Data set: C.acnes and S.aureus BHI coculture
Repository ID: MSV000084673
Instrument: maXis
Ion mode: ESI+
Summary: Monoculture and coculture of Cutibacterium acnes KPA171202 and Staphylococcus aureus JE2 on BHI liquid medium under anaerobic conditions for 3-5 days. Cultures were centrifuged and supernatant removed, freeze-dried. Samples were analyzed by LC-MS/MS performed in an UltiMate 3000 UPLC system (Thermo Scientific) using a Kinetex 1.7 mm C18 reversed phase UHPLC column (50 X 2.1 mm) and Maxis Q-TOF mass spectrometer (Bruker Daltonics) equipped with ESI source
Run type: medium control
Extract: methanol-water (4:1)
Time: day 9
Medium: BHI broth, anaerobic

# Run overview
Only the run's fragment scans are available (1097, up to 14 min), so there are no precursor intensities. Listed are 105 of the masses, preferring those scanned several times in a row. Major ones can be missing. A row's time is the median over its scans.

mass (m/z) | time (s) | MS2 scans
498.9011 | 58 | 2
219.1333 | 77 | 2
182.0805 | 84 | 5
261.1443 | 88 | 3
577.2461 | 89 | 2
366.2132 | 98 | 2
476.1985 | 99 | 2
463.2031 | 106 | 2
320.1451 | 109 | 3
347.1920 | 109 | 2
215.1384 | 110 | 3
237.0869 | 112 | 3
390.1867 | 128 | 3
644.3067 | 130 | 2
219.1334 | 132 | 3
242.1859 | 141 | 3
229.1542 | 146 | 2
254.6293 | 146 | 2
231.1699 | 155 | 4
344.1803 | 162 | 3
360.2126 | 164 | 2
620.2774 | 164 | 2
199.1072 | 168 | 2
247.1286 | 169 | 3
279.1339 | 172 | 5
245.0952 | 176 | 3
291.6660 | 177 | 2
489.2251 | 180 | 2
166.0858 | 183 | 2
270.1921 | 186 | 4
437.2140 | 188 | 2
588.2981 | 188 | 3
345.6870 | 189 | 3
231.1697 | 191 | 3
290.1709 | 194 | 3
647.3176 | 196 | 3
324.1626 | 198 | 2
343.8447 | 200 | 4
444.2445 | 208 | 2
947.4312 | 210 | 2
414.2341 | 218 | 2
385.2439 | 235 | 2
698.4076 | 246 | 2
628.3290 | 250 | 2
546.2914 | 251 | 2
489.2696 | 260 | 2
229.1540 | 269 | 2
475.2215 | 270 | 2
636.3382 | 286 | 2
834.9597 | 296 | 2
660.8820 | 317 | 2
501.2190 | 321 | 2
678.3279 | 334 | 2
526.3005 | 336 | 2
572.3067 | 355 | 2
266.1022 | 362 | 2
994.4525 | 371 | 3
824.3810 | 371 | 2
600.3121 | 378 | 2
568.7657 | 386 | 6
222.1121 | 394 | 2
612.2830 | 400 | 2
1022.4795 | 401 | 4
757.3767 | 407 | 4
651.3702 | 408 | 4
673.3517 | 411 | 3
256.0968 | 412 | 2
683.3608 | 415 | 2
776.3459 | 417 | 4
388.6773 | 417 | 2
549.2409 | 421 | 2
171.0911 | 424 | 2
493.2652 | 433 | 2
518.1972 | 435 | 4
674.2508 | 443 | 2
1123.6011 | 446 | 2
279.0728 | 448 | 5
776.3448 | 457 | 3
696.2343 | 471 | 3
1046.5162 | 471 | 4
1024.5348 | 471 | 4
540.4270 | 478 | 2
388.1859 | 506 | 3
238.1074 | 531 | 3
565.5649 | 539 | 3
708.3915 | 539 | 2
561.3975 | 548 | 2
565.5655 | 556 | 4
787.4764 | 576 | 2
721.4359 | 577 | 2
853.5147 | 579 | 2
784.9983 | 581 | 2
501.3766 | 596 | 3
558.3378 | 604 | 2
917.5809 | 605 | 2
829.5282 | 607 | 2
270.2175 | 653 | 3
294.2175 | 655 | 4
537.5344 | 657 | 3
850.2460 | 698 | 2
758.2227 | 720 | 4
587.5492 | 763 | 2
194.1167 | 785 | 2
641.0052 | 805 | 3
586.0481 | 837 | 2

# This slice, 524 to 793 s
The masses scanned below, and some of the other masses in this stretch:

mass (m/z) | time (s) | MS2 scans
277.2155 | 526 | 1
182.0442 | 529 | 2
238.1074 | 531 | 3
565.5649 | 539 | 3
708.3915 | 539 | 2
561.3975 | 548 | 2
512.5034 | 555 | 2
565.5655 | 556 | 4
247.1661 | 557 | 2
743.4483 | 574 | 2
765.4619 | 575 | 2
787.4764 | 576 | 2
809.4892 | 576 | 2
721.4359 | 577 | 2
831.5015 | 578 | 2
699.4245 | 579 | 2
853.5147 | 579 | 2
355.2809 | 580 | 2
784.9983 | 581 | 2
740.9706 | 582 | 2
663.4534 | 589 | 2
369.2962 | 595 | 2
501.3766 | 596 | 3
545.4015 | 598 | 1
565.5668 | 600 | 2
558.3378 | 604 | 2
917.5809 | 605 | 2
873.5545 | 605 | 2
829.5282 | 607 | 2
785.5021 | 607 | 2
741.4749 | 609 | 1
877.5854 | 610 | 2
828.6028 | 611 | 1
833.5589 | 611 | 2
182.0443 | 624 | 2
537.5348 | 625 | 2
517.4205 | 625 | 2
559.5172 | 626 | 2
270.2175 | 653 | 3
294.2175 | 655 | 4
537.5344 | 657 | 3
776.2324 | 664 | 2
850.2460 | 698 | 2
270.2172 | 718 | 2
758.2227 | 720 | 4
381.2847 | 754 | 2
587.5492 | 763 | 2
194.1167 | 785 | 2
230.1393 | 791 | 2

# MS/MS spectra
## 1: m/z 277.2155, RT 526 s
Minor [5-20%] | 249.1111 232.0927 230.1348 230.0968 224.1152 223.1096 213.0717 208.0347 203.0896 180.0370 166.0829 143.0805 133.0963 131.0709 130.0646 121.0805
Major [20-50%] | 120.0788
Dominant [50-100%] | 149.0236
Unknown.

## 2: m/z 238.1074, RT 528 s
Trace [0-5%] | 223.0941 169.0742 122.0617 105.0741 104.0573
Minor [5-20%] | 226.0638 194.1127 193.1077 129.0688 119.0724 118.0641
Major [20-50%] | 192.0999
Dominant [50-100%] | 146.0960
Likely formula C12H15NO4 ([M+H]+, ion C12H16NO4+). This scan alone may not settle the call. Estimated probability 0.93.
Chance of each structure for C12H15NO4 [M+H]+:
1-carboxyethylphenylalanine, CC(NC(Cc1ccccc1)C(=O)O)C(=O)O (0.27)
something else (0.73)
Annotated peaks:
118.0641 C8H8N+
119.0724 C8H9N+•
129.0688 C10H9+
146.0960 C10H12N+ (loss of C2H4O4)

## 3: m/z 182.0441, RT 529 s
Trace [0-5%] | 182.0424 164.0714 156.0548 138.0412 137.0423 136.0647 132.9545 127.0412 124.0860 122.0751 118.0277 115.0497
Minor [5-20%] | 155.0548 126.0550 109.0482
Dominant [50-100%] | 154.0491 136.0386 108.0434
Likely formula C8H7NO4 ([M+H]+, ion C8H8NO4+). Estimated probability 0.94.
Annotated peaks:
108.0434 C6H6NO+ (loss of C2H2O3)
126.0550 C6H8NO2+ (loss of C2O2)
136.0386 C7H6NO2+ (loss of CH2O2)
154.0491 C7H8NO3+ (loss of CO)
182.0424 C8H8NO4+ precursor

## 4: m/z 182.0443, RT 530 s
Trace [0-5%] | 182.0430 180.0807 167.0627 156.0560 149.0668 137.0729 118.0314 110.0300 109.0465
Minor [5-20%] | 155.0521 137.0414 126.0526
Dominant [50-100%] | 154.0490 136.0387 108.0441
Likely formula C8H7NO4 ([M+H]+, ion C8H8NO4+). Estimated probability 0.94.
Annotated peaks:
108.0441 C6H6NO+ (loss of C2H2O3)
136.0387 C7H6NO2+ (loss of CH2O2)
154.0490 C7H8NO3+ (loss of CO)
182.0430 C8H8NO4+ precursor

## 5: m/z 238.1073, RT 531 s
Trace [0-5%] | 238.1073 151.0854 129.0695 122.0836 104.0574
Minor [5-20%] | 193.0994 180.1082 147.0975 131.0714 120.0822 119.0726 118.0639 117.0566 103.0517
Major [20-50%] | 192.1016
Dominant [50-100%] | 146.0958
Likely formula C12H15NO4 ([M+H]+, ion C12H16NO4+). Estimated probability 0.98. Likely class: Carboxylic acids and derivatives.
Annotated peaks:
118.0639 C8H8N+
119.0726 C8H9N+•
129.0695 C10H9+
146.0958 C10H12N+ (loss of C2H4O4)
192.1016 C11H14NO2+ (loss of CH2O2)
238.1073 C12H16NO4+ precursor

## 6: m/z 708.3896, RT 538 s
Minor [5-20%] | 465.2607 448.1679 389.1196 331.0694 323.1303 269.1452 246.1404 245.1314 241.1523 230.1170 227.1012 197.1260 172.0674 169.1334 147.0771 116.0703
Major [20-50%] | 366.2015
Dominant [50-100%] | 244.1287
Fragments with one fitting formula: 169.1334 C9H17N2O+, 116.0703 C5H10NO2+.

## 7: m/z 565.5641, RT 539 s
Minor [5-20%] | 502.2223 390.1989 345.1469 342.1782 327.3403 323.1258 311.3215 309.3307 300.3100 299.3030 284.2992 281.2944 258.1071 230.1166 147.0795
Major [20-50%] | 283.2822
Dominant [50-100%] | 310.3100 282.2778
Likely N-[2-(hexadecanoylamino)ethyl]octadecanamide, CCCCCCCCCCCCCCCCCC(=O)NCCNC(=O)CCCCCCCCCCCCCCC or a close isomer (C36H72N2O2, [M+H]+). Estimated probability 0.74. Likely class: Fatty Acyls. This scan alone may not settle the call.
Annotated peaks:
147.0795 C10H11O+
281.2944 C18H37N2+
282.2778 C18H36NO+
299.3030 C18H39N2O+
310.3100 C20H40NO+

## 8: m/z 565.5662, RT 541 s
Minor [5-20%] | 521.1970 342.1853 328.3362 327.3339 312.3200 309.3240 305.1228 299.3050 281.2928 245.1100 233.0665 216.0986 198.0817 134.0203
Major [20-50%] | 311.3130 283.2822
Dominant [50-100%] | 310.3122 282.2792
Ion formula C36H73N2O2+; adduct and structure open. This scan alone may not settle the call.

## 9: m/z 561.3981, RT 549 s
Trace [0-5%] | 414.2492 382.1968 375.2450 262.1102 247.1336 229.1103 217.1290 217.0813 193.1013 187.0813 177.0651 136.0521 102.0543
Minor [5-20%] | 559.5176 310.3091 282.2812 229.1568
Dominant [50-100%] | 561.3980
Fragments with one fitting formula: 102.0543 C4H8NO2+.

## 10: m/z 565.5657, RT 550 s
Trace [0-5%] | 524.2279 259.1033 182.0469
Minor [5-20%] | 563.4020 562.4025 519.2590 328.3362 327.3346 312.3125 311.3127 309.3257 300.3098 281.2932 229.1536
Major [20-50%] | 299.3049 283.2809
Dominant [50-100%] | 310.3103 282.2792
Likely N-[2-(hexadecanoylamino)ethyl]octadecanamide, CCCCCCCCCCCCCCCCCC(=O)NCCNC(=O)CCCCCCCCCCCCCCC or a close isomer (C36H72N2O2, [M+H]+). Estimated probability 0.70.
Annotated peaks:
281.2932 C18H37N2+
299.3049 C18H39N2O+
309.3257 C20H41N2+
310.3103 C20H40NO+
327.3346 C20H43N2O+

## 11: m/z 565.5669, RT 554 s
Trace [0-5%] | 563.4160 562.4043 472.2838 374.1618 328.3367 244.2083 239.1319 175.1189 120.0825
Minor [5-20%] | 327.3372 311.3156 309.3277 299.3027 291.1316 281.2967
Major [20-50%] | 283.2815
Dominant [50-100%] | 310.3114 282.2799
Ion formula C36H73N2O2+; adduct and structure open. This scan alone may not settle the call.

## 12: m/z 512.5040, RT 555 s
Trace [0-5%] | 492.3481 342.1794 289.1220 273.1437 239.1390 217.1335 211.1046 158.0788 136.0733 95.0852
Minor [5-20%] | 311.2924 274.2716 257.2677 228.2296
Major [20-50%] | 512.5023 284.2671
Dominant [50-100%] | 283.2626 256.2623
Ion formula C32H66NO3+; adduct and structure open. This scan alone may not settle the call. Estimated probability 0.95.
Chance of each structure for C32H65NO3 [M+H]+:
2-[dodecyl(2-hydroxyethyl)amino]ethyl hexadecanoate, CCCCCCCCCCCCCCCC(=O)OCCN(CCO)CCCCCCCCCCCC (0.10)
something else (0.90)
Annotated peaks:
256.2623 C16H34NO+
274.2716 C16H36NO2+
283.2626 C18H35O2+
311.2924 C20H39O2+
512.5023 C32H66NO3+ precursor

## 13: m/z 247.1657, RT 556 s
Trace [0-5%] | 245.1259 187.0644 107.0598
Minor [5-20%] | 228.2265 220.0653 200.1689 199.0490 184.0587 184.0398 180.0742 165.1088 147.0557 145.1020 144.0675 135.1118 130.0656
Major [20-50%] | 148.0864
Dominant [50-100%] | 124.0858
Ion formula C12H19N6+; adduct and structure open. Estimated probability 0.97.
Annotated peaks:
107.0598 C6H7N2+
124.0858 C6H10N3+
148.0864 C8H10N3+ (loss of C4H9N3)

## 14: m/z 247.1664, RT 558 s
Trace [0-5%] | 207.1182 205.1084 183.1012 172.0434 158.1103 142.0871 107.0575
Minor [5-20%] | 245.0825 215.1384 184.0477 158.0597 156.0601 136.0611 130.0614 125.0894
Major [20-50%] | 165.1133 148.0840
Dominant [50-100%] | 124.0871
Tentative composition C12H19N6+. This scan alone may not settle the call. Estimated probability 0.90.
Annotated peaks:
124.0871 C6H10N3+
136.0611 C5H6N5+
165.1133 C8H13N4+ (loss of C4H6N2)

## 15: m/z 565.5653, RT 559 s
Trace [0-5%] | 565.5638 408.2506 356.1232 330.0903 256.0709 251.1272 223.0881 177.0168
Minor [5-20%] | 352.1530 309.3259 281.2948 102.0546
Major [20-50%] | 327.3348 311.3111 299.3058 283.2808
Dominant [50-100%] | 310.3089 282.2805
Ion formula C36H73N2O2+; adduct and structure open. This scan alone may not settle the call.

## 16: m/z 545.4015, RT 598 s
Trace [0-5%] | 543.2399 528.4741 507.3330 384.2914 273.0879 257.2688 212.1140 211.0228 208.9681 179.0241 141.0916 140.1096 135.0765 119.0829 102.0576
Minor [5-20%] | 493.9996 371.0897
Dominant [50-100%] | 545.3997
Tentative composition C28H58NaO8+. Another ion of the same compound would help confirm this.

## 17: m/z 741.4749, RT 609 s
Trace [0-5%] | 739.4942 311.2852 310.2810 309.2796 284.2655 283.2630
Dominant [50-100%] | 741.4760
Unassigned.

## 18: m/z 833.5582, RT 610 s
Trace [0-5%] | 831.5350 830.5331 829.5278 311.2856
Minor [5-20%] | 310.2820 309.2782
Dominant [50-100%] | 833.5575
Ion formula C42H82NaO14+; adduct and structure open. Another ion of the same compound would help confirm this.

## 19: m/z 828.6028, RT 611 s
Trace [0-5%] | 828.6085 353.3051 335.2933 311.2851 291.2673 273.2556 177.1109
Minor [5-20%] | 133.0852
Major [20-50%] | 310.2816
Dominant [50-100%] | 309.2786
Tentatively CCCCCCCCC=CCCCCCCCC(=O)OCCOCCOCCOCCOCCOCCOCCOCCOCCOCCOCCOCCO or a related isomer (C42H82O14, [M+NH4]+). Estimated probability 0.58.
Annotated peaks:
133.0852 C6H13O3+
309.2786 C20H37O2+
828.6085 C42H86NO14+ precursor

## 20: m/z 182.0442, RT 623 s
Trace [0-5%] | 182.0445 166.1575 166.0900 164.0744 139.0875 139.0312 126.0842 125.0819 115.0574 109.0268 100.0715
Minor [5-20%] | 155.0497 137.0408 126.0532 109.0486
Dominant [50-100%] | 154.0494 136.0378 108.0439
Tentative composition C8H8NO4+. The call may need more than this one scan. Estimated probability 0.81.
Annotated peaks:
108.0439 C6H6NO+ (loss of C2H2O3)
136.0378 C7H6NO2+ (loss of CH2O2)
154.0494 C7H8NO3+ (loss of CO)
182.0445 C8H8NO4+ precursor

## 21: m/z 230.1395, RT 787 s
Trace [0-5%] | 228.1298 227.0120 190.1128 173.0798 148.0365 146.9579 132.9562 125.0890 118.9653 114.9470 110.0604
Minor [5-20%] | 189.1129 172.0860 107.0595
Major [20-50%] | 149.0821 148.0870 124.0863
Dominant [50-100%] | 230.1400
Ion formula C12H16N5+; adduct and structure open. Estimated probability 1.00.
Annotated peaks:
107.0595 C6H7N2+
124.0863 C6H10N3+
148.0870 C8H10N3+ (loss of C4H6N2)
149.0821 C7H9N4+ (loss of C5H7N)
172.0860 C10H10N3+ (loss of C2H6N2)
189.1129 C10H13N4+ (loss of C2H3N)
230.1400 C12H16N5+ precursor

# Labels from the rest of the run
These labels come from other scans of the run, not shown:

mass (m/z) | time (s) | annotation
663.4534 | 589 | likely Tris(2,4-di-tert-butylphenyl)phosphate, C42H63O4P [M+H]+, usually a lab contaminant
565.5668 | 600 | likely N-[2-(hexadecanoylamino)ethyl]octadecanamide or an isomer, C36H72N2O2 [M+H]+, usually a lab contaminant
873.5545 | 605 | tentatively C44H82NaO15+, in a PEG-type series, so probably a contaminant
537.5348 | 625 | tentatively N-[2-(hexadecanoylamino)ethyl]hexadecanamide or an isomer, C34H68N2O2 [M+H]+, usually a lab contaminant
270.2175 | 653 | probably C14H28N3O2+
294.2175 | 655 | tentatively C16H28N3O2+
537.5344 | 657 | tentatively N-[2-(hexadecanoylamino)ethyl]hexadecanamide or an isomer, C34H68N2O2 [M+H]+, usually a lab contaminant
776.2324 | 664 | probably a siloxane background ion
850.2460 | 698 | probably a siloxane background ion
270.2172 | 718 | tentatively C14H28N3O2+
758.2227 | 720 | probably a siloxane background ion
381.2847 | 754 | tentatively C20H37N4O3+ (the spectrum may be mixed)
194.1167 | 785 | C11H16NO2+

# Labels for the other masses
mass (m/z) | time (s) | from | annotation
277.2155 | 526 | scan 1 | not assigned
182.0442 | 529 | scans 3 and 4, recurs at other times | probably C8H7NO4 [M+H]+ (perhaps background, or a peak's tail)
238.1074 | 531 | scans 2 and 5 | probably C12H15NO4 [M+H]+
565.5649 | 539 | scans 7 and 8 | likely N-[2-(hexadecanoylamino)ethyl]octadecanamide or an isomer, C36H72N2O2 [M+H]+, usually a lab contaminant
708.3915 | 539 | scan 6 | not assigned
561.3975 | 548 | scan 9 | not assigned
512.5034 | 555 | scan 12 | probably C32H66NO3+
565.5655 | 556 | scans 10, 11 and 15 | likely N-[2-(hexadecanoylamino)ethyl]octadecanamide or an isomer, C36H72N2O2 [M+H]+, usually a lab contaminant
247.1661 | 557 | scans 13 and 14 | C12H19N6+
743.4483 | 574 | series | likely an ethoxylated polymer, in a series 44.026 Da apart in neutral mass
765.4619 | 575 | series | likely an ethoxylated polymer, in a series 44.026 Da apart in neutral mass
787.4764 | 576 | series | likely an ethoxylated polymer, in a series 44.026 Da apart in neutral mass
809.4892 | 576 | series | likely an ethoxylated polymer, in a series 44.026 Da apart in neutral mass
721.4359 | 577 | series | likely an ethoxylated polymer, in a series 44.026 Da apart in neutral mass
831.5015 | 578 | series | likely an ethoxylated polymer, in a series 44.026 Da apart in neutral mass
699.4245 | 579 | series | likely an ethoxylated polymer, in a series 44.026 Da apart in neutral mass
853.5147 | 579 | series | likely an ethoxylated polymer, in a series 44.026 Da apart in neutral mass
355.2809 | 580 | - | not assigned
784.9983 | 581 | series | likely an ethoxylated polymer, in a series 44.026 Da apart in neutral mass
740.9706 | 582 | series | likely an ethoxylated polymer, in a series 44.026 Da apart in neutral mass
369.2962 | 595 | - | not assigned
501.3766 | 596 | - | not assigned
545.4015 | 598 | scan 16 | tentatively C28H58NaO8+
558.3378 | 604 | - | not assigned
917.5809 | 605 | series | likely an ethoxylated polymer, in a series 44.026 Da apart in neutral mass
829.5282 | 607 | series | likely an ethoxylated polymer, in a series 44.026 Da apart in neutral mass
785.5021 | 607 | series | likely an ethoxylated polymer, in a series 44.026 Da apart in neutral mass
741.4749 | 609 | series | likely an ethoxylated polymer, in a series 44.026 Da apart in neutral mass
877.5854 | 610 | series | likely an ethoxylated polymer, in a series 44.026 Da apart in neutral mass
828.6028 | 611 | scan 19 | tentatively CCCCCCCCC=CCCCCCCCC(=O)OCCOCCOCCOCCOCCOCCOCCOCCOCCOCCOCCOCCO or an isomer, C42H82O14 [M+NH4]+, usually a lab contaminant
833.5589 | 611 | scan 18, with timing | probably [M+Na]+ of the molecule that gives 828.6028 (C42H82O14), usually a lab contaminant
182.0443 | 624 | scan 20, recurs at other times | tentatively C8H8NO4+ (perhaps background, or a peak's tail)
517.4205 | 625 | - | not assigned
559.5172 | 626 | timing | probably [M+Na]+ of the molecule that gives 537.5348 (tentatively N-[2-(hexadecanoylamino)ethyl]hexadecanamide or an isomer), usually a lab contaminant
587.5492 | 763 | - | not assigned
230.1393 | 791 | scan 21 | C12H16N5+

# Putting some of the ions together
- At 611 s, 2 masses probably come from one molecule, tentatively CCCCCCCCC=CCCCCCCCC(=O)OCCOCCOCCOCCOCCOCCOCCOCCOCCOCCOCCOCCO or an isomer (C42H82O14), usually a lab contaminant: 828.6028 [M+NH4]+ and 833.5589 [M+Na]+.
- At 625 s, 2 masses probably come from one molecule, tentatively N-[2-(hexadecanoylamino)ethyl]hexadecanamide or an isomer (C34H68N2O2), usually a lab contaminant: 537.5348 [M+H]+ and 559.5172 [M+Na]+.